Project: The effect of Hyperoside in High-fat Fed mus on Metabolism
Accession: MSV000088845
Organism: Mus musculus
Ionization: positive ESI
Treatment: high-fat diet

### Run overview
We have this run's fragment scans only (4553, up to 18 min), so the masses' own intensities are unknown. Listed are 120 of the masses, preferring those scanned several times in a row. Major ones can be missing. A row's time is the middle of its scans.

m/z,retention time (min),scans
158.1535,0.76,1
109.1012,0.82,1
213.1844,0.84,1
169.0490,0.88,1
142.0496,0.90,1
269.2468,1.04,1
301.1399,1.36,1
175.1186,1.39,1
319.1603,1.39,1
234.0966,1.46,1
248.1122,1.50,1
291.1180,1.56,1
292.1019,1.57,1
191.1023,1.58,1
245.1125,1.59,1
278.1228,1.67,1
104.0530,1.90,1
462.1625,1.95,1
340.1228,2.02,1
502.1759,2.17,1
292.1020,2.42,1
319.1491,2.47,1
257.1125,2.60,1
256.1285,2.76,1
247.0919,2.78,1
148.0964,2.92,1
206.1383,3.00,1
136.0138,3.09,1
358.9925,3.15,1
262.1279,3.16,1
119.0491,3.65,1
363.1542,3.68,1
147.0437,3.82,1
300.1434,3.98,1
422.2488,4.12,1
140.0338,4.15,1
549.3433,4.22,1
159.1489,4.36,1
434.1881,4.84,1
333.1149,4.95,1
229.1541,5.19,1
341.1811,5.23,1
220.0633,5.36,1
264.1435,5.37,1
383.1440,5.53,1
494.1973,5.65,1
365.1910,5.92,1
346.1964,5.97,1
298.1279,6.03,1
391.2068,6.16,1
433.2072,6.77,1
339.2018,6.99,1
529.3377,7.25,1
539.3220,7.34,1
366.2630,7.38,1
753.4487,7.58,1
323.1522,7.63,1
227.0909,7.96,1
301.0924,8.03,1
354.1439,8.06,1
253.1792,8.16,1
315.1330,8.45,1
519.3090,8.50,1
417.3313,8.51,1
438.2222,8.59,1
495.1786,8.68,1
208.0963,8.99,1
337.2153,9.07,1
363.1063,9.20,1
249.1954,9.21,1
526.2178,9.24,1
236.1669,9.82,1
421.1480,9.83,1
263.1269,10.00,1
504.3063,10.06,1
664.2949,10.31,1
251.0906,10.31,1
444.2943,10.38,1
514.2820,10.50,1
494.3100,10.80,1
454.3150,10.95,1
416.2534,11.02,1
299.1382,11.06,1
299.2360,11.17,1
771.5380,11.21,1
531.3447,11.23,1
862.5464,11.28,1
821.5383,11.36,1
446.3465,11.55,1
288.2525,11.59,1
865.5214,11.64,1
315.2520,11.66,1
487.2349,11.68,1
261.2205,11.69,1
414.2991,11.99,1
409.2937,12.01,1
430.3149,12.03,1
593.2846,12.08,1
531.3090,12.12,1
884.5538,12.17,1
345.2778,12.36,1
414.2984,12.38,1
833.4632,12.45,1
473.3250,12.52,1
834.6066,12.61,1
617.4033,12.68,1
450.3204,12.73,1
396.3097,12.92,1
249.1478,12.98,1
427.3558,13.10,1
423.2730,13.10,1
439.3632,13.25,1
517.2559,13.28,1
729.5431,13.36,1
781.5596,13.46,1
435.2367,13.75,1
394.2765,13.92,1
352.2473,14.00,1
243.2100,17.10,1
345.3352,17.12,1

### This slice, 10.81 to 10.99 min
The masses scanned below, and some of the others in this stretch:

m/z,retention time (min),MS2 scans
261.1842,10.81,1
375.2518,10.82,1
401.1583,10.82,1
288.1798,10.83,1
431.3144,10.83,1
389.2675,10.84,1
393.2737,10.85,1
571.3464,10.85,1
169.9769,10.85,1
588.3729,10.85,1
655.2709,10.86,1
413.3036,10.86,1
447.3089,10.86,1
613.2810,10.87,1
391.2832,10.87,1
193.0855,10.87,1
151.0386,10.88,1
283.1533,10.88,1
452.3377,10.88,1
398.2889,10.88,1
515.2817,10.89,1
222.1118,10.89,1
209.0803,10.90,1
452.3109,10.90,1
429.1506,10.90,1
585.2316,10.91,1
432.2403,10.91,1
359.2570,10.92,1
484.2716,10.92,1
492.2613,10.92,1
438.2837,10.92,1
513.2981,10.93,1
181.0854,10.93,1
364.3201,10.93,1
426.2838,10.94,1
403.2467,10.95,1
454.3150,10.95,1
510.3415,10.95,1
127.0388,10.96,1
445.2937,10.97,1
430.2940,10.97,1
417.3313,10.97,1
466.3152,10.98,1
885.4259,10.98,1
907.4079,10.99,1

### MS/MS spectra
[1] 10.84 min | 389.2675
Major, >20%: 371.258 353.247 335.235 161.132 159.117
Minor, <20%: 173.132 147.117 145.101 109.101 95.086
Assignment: The ion is best explained as C24H37O4+.
Annotated peaks: 95.086 = C7H11+ | 109.101 = C8H13+ | 145.101 = C11H13+ | 147.117 = C11H15+ | 159.117 = C12H15+ | 161.132 = C12H17+ | 173.132 = C13H17+ | 353.247 = C24H33O2+ (2 H2O lost) | 371.258 = C24H35O3+ (H2O lost)

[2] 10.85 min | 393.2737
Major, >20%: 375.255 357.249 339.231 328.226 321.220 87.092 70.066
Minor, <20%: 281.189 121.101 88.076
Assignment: Likely formula C22H36N2O4 ([M+H]+, ion C22H37N2O4+).
Annotated peaks: 70.066 = C4H8N+ | 87.092 = C4H11N2+ | 88.076 = C4H10NO+ | 121.101 = C9H13+ | 281.189 = C20H25O+ | 328.226 = C21H30NO2+

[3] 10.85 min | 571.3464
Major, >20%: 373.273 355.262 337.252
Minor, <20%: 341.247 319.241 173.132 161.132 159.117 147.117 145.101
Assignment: Likely formula C30H50O10 ([M+H]+, ion C30H51O10+). Some main peaks are unassigned, so the spectrum may be mixed.

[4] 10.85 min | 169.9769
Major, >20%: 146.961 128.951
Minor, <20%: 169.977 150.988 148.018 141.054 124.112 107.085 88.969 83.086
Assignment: Probably not a sample metabolite as such: iron adduct ion, FeC4H6N2O2+.

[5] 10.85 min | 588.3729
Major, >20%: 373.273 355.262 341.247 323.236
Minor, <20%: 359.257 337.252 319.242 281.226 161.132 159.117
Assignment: Elutes with scan 3, and together they fit one molecule, C30H50O10, as [M+H]+ there and [M+NH4]+ here. The ion is then C30H54NO10+.

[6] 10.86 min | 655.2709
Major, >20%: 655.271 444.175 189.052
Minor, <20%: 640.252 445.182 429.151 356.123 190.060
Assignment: Likely formula C33H44O12 ([M+Na]+, ion C33H44NaO12+).
Annotated peaks: 189.052 = C9H10NaO3+ | 429.151 = C21H26NaO8+ | 444.175 = C22H29NaO8+• | 445.182 = C22H30NaO8+ | 655.271 = precursor

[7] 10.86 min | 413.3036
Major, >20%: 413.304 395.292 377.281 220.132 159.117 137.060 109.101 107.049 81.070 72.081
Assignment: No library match. Formula: undetermined. By mass alone: 159.117 C12H15+, 137.060 C8H9O2+, 109.101 C8H13+, 107.049 C7H7O+, 81.070 C6H9+.

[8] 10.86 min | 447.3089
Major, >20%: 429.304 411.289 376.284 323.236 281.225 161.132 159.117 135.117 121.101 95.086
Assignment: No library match. Formula: undetermined. Precursor loses 2 H2O to 411.289. By mass alone: 161.132 C12H17+, 159.117 C12H15+, 135.117 C10H15+, 121.101 C9H13+, 95.086 C7H11+.

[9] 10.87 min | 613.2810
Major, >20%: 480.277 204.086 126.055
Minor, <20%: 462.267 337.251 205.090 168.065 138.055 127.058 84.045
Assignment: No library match. Formula: undetermined. By mass alone: 168.065 C8H10NO3+, 138.055 C7H8NO2+, 126.055 C6H8NO2+, 84.045 C4H6NO+.

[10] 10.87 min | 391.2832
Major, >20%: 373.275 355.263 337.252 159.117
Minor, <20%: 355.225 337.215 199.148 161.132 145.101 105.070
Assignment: Ion formula C24H39O4+; adduct and structure open. Likely class: Steroids and steroid derivatives.
Annotated peaks: 105.070 = C8H9+ | 145.101 = C11H13+ | 159.117 = C12H15+ | 161.132 = C12H17+ | 199.148 = C15H19+ | 337.252 = C24H33O+ (3 H2O lost) | 355.263 = C24H35O2+ (2 H2O lost)

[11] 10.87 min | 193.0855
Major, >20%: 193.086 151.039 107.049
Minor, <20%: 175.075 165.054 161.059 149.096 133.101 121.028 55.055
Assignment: Ion formula C11H13O3+; adduct and structure open.
Annotated peaks: 107.049 = C7H7O+ (C4H6O2 lost) | 149.096 = C10H13O+ (CO2 lost) | 151.039 = C8H7O3+ (C3H6 lost) | 161.059 = C10H9O2+ (CH4O lost) | 165.054 = C9H9O3+ (C2H4 lost) | 175.075 = C11H11O2+ (H2O lost) | 193.086 = precursor

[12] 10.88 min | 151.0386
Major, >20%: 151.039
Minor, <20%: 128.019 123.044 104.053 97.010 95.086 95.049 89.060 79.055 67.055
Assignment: Ion formula C8H7O3+; adduct and structure open.

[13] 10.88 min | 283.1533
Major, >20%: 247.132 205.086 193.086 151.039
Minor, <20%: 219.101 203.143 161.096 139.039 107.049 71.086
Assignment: Likely formula C15H22O5 ([M+H]+, ion C15H23O5+).
Annotated peaks: 71.086 = C5H11+ | 107.049 = C7H7O+ | 139.039 = C7H7O3+ | 151.039 = C8H7O3+ | 161.096 = C11H13O+ | 193.086 = C11H13O3+ (C4H10O2 lost) | 203.143 = C14H19O+ (CH4O4 lost) | 205.086 = C12H13O3+ | 219.101 = C13H15O3+ | 247.132 = C15H19O3+ (2 H2O lost)

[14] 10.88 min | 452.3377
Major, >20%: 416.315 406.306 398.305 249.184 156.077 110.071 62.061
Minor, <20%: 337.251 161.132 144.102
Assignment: Likely formula C26H45NO5 ([M+H]+, ion C26H46NO5+). Likely class: Steroids and steroid derivatives.
Annotated peaks: 62.061 = C2H8NO+ | 144.102 = C7H14NO2+ | 161.132 = C12H17+ | 249.184 = C16H25O2+ | 337.251 = C24H33O+ | 398.305 = C26H40NO2+ (3 H2O lost) | 416.315 = C26H42NO3+ (2 H2O lost)
Possible structures for C26H45NO5 [M+H]+ (probability): CC(CCC(=O)OCCN)C1CCC2C3C(O)C(O)C4CC(O)CCC4(C)C3CCC12C (in silico) 15% | CC(CCC(=O)NCCO)C1CCC2C3C(O)C(O)C4CC(O)CCC4(C)C3CCC12C (in silico) 6% | something else 79%

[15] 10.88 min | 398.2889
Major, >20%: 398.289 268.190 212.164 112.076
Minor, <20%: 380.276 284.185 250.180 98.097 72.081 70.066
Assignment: Likely formula C22H39NO5 ([M+H]+, ion C22H40NO5+).
Annotated peaks: 70.066 = C4H8N+ | 72.081 = C4H10N+ | 98.097 = C6H12N+ | 112.076 = C6H10NO+ | 212.164 = C12H22NO2+ | 250.180 = C15H24NO2+ | 268.190 = C15H26NO3+ | 284.185 = C15H26NO4+ | 398.289 = precursor

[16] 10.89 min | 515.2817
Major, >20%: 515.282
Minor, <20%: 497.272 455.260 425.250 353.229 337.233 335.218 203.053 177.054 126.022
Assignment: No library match. Formula: undetermined. Precursor loses H2O to 497.272, C6H10O5 to 353.229, C6H12O6 to 335.218.

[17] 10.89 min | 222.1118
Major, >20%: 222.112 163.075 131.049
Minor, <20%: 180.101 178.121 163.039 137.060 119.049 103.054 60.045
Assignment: [M+H]+ of C12H15NO3; a weak lead is N-[3-(4-hydroxy-3-methoxyphenyl)prop-2-enyl]acetamide, COc1cc(C=CCNC(C)=O)ccc1O or something close to it. Likely class: Phenols.
Annotated peaks: 60.045 = C2H6NO+ | 131.049 = C9H7O+ (C3H9NO2 lost) | 137.060 = C8H9O2+ (C4H7NO lost) | 163.075 = C10H11O2+ (C2H5NO lost) | 180.101 = C10H14NO2+ (C2H2O lost) | 222.112 = precursor
Possible structures for C12H15NO3 [M+H]+ (probability): N-[3-(4-hydroxy-3-methoxyphenyl)prop-2-enyl]acetamide, COc1cc(C=CCNC(C)=O)ccc1O 39% | something else 61%

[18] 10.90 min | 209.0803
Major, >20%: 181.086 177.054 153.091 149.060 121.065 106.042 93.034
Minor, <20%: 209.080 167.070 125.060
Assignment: Ion formula C11H13O4+; adduct and structure open.
Annotated peaks: 93.034 = C6H5O+ | 106.042 = C7H6O+• | 121.065 = C8H9O+ (C3H4O3 lost) | 125.060 = C7H9O2+ (C4H4O2 lost) | 149.060 = C9H9O2+ (C2H4O2 lost) | 153.091 = C9H13O2+ (C2O2 lost) | 167.070 = C9H11O3+ (C2H2O lost) | 177.054 = C10H9O3+ (CH4O lost) | 181.086 = C10H13O3+ (CO lost) | 209.080 = precursor

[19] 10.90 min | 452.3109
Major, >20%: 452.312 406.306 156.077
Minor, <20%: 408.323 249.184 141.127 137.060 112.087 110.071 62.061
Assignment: Likely formula C24H41N3O5 ([M+H]+, ion C24H42N3O5+).
Annotated peaks: 62.061 = C2H8NO+ | 110.071 = C5H8N3+ | 112.087 = C5H10N3+ | 137.060 = C8H9O2+ | 141.127 = C9H17O+ | 156.077 = C6H10N3O2+ | 249.184 = C16H25O2+ | 406.306 = C23H40N3O3+ (CH2O2 lost) | 408.323 = C23H42N3O3+ (CO2 lost) | 452.312 = precursor
Possible structures for C24H41N3O5 [M+H]+ (probability): O=C(O)CCCCCCCCCCCCCCCCC(=O)NC(Cc1cnc[nH]1)C(=O)O (in silico) 22% | something else 78%

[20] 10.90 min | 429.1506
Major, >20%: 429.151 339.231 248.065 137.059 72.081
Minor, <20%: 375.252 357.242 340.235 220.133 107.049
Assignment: Likely formula C21H26O8 ([M+Na]+, ion C21H26NaO8+).
Annotated peaks: 107.049 = C7H7O+ | 137.059 = C8H9O2+ | 248.065 = C11H13NaO5+• | 429.151 = precursor

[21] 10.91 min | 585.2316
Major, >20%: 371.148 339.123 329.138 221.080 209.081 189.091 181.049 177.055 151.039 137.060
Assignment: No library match. Formula: undetermined. By mass alone: 137.060 C8H9O2+.

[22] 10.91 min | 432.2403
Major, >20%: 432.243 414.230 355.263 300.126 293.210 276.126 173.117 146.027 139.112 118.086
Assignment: Best formula C21H37NO6S as [M+H]+; not identified further.
Annotated peaks: 118.086 = C5H12NO2+ | 139.112 = C9H15O+ | 146.027 = C5H8NO2S+ | 173.117 = C9H17O3+ | 276.126 = C12H22NO4S+ | 293.210 = C18H29O3+ | 300.126 = C14H22NO4S+ | 414.230 = C21H36NO5S+ (H2O lost) | 432.243 = precursor

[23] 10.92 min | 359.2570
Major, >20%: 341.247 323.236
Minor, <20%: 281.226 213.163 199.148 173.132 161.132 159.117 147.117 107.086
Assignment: Ion formula C23H35O3+; adduct and structure open. Likely class: Steroids and steroid derivatives. Possibly formed in the source.
Annotated peaks: 107.086 = C8H11+ | 147.117 = C11H15+ | 159.117 = C12H15+ | 161.132 = C12H17+ | 173.132 = C13H17+ | 199.148 = C15H19+ | 213.163 = C16H21+ | 281.226 = C21H29+ (C2H6O3 lost) | 323.236 = C23H31O+ (2 H2O lost) | 341.247 = C23H33O2+ (H2O lost)

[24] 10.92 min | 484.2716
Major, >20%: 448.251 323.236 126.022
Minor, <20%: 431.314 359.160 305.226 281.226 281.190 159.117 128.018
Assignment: Likely CC(CC(=O)NCCS(=O)(=O)O)C1CCC2C3C(O)CC4CC(O)CCC4(C)C3CC(O)C12C or a close isomer (C25H43NO7S, [M+H-H2O]+).
Annotated peaks: 126.022 = C2H8NO3S+ | 159.117 = C12H15+ | 281.226 = C21H29+ | 305.226 = C23H29+ | 323.236 = C23H31O+ | 448.251 = C25H38NO4S+ (2 H2O lost)

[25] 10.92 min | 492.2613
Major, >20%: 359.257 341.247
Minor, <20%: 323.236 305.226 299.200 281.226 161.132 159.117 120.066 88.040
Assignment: Likely formula C23H38O8S ([M+NH4]+, ion C23H42NO8S+).

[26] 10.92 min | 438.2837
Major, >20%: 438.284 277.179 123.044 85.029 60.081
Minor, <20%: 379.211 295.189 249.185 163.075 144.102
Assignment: [M+H]+ of CAR 17:4;O2, C24H39NO6 (rule-based lipid annotation). Only the carbons, unsaturation and extra oxygens of the chain are known.
Annotated peaks: 60.081 = C3H10N+ | 85.029 = C4H5O2+ | 123.044 = C7H7O2+ | 144.102 = C7H14NO2+ | 163.075 = C10H11O2+ | 249.185 = C16H25O2+ | 277.179 = C17H25O3+ | 379.211 = C21H31O6+ (C3H9N lost) | 438.284 = precursor

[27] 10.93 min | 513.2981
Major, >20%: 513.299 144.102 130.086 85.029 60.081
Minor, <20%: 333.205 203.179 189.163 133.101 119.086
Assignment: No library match. Ranked ion formulas (unconfirmed): C26H45N2O6S+, score 0.51. Assuming C26H45N2O6S+: assigned ions: 333.205 C20H29O4+, 203.179 C15H23+, 189.163 C14H21+, 144.102 C7H14NO2+, 133.101 C10H13+, 130.086 C6H12NO2+, 119.086 C9H11+, 85.029 C4H5O2+, 60.081 C3H10N+.

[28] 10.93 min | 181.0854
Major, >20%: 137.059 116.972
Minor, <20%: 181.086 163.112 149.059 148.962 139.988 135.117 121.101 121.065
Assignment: Likely formula C10H12O3 ([M+H]+, ion C10H13O3+). Likely class: Phenols.
Annotated peaks: 121.065 = C8H9O+ (C2H4O2 lost) | 137.059 = C8H9O2+ (C2H4O lost) | 149.059 = C9H9O2+ (CH4O lost) | 181.086 = precursor
Possible structures for C10H12O3 [M+H]+ (probability): COc1cc(CCC=O)ccc1O 11% | something else 89%

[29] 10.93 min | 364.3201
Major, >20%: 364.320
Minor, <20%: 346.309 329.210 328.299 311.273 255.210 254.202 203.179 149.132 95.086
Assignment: [M+H]+ of C23H41NO2; a weak lead is CC(CCN)C1CCC2C3CCC4CC(O)CCC4(C)C3CC(O)C12C or something close to it. Likely class: Steroids and steroid derivatives.
Annotated peaks: 95.086 = C7H11+ | 149.132 = C11H17+ | 203.179 = C15H23+ | 311.273 = C23H35+ (2 H2O + NH3 lost) | 328.299 = C23H38N+ (2 H2O lost) | 346.309 = C23H40NO+ (H2O lost) | 364.320 = precursor
Possible structures for C23H41NO2 [M+H]+ (probability): CC(CCN)C1CCC2C3CCC4CC(O)CCC4(C)C3CC(O)C12C 36% | CC(CCN)C1CCC2C3C(O)CC4CC(O)CCC4(C)C3CCC12C 18% | something else 46%

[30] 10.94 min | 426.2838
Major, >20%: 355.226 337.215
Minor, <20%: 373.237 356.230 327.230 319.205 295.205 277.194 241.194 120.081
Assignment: Likely formula C23H36O6 ([M+NH4]+, ion C23H40NO6+).
Annotated peaks: 277.194 = C21H25+ | 295.205 = C21H27O+ | 337.215 = C23H29O2+ | 355.226 = C23H31O3+ | 373.237 = C23H33O4+ (2 H2O + NH3 lost)

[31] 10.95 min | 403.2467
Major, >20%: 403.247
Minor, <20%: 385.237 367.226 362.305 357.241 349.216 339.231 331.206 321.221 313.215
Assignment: Precursor ion composition C24H35O5+; no structure assigned.
Annotated peaks: 313.215 = C21H29O2+ (C3H6O3 lost) | 321.221 = C23H29O+ | 331.206 = C24H27O+ | 339.231 = C23H31O2+ (CH2O2 + H2O lost) | 349.216 = C24H29O2+ (3 H2O lost) | 357.241 = C23H33O3+ (CH2O2 lost) | 367.226 = C24H31O3+ (2 H2O lost) | 385.237 = C24H33O4+ (H2O lost) | 403.247 = precursor

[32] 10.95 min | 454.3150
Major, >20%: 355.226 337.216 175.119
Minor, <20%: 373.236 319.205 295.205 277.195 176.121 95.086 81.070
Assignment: Tentative composition C25H44NO6+.
Annotated peaks: 81.070 = C6H9+ | 95.086 = C7H11+ | 337.216 = C23H29O2+ | 355.226 = C23H31O3+

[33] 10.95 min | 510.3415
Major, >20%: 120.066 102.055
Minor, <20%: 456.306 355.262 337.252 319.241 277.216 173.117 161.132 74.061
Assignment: Likely formula C28H47NO7 ([M+H]+, ion C28H48NO7+). Likely class: Steroids and steroid derivatives.
Annotated peaks: 74.061 = C3H8NO+ | 102.055 = C4H8NO2+ | 120.066 = C4H10NO3+ | 161.132 = C12H17+ | 173.117 = C9H17O3+ | 277.216 = C18H29O2+
Possible structures for C28H47NO7 [M+H]+ (probability): Thr-bMCA, CC(O)C(NC(=O)CCC(C)C1CCC2C3C(O)C(O)C4CC(O)CCC4(C)C3CCC12C)C(=O)O (in silico) 8% | Thr-CA, CC(O)C(NC(=O)CCC(C)C1CCC2C3C(O)CC4CC(O)CCC4(C)C3CC(O)C12C)C(=O)O 5% | something else 87%

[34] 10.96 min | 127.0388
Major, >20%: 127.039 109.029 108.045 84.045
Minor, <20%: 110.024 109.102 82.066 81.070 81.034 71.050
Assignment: Ion formula C6H7O3+; adduct and structure open.

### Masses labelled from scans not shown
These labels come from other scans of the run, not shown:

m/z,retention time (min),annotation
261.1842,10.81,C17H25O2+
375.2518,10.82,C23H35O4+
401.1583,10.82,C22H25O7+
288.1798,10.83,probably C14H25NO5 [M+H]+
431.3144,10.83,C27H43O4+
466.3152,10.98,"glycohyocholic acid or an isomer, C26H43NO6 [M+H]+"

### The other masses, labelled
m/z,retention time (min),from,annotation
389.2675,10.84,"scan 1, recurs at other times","C24H37O4+ (perhaps background, or a peak's tail)"
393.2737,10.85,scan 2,probably C22H36N2O4 [M+H]+
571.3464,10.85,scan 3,probably C30H50O10 [M+H]+ (the spectrum may be mixed)
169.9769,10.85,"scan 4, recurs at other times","probably an iron adduct ion (perhaps background, or a peak's tail)"
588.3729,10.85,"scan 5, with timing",probably [M+NH4]+ of the molecule that gives 571.3464 (C30H50O10)
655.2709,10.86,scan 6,probably C33H44O12 [M+Na]+
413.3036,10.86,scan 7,unknown
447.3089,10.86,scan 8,unknown
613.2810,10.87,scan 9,unknown
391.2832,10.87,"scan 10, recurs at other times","C24H39O4+ (perhaps background, or a peak's tail)"
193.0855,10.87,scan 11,C11H13O3+
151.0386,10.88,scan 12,probably C8H7O3+
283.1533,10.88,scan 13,probably C15H22O5 [M+H]+
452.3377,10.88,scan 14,probably C26H45NO5 [M+H]+
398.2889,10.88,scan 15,probably C22H39NO5 [M+H]+
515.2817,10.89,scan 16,unknown
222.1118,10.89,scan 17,"tentatively N-[3-(4-hydroxy-3-methoxyphenyl)prop-2-enyl]acetamide or an isomer, C12H15NO3 [M+H]+"
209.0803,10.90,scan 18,C11H13O4+
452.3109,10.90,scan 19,probably C24H41N3O5 [M+H]+
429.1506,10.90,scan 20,probably C21H26O8 [M+Na]+
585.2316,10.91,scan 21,unknown
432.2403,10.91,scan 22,probably C21H37NO6S [M+H]+
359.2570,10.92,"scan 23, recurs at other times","C23H35O3+ (perhaps background, or a peak's tail)"
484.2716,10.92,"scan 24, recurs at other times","likely CC(CC(=O)NCCS(=O)(=O)O)C1CCC2C3C(O)CC4CC(O)CCC4(C)C3CC(O)C12C or an isomer, C25H43NO7S [M+H-H2O]+ (perhaps background, or a peak's tail)"
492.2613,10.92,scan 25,probably C23H38O8S [M+NH4]+
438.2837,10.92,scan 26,"CAR 17:4;O2, C24H39NO6 [M+H]+"
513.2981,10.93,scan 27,unknown
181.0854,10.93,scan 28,probably C10H12O3 [M+H]+
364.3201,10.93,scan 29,"tentatively CC(CCN)C1CCC2C3CCC4CC(O)CCC4(C)C3CC(O)C12C or an isomer, C23H41NO2 [M+H]+"
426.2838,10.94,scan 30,probably C23H36O6 [M+NH4]+
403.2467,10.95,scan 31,C24H35O5+
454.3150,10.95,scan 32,tentatively C25H44NO6+
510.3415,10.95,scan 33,probably C28H47NO7 [M+H]+
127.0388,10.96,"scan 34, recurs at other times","probably C6H7O3+ (perhaps background, or a peak's tail)"
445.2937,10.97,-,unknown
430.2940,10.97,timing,probably [M+H-2H2O]+ of the molecule that gives 466.3152 (glycohyocholic acid or an isomer)
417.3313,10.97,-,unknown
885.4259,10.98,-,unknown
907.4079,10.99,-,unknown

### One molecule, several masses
- At 10.85 min, 2 masses probably come from one molecule, C30H50O10: 571.3464 [M+H]+ and 588.3729 [M+NH4]+.
- At 10.98 min, 2 masses probably come from one molecule, glycohyocholic acid or an isomer (C26H43NO6): 466.3152 [M+H]+ and 430.2940 [M+H-2H2O]+.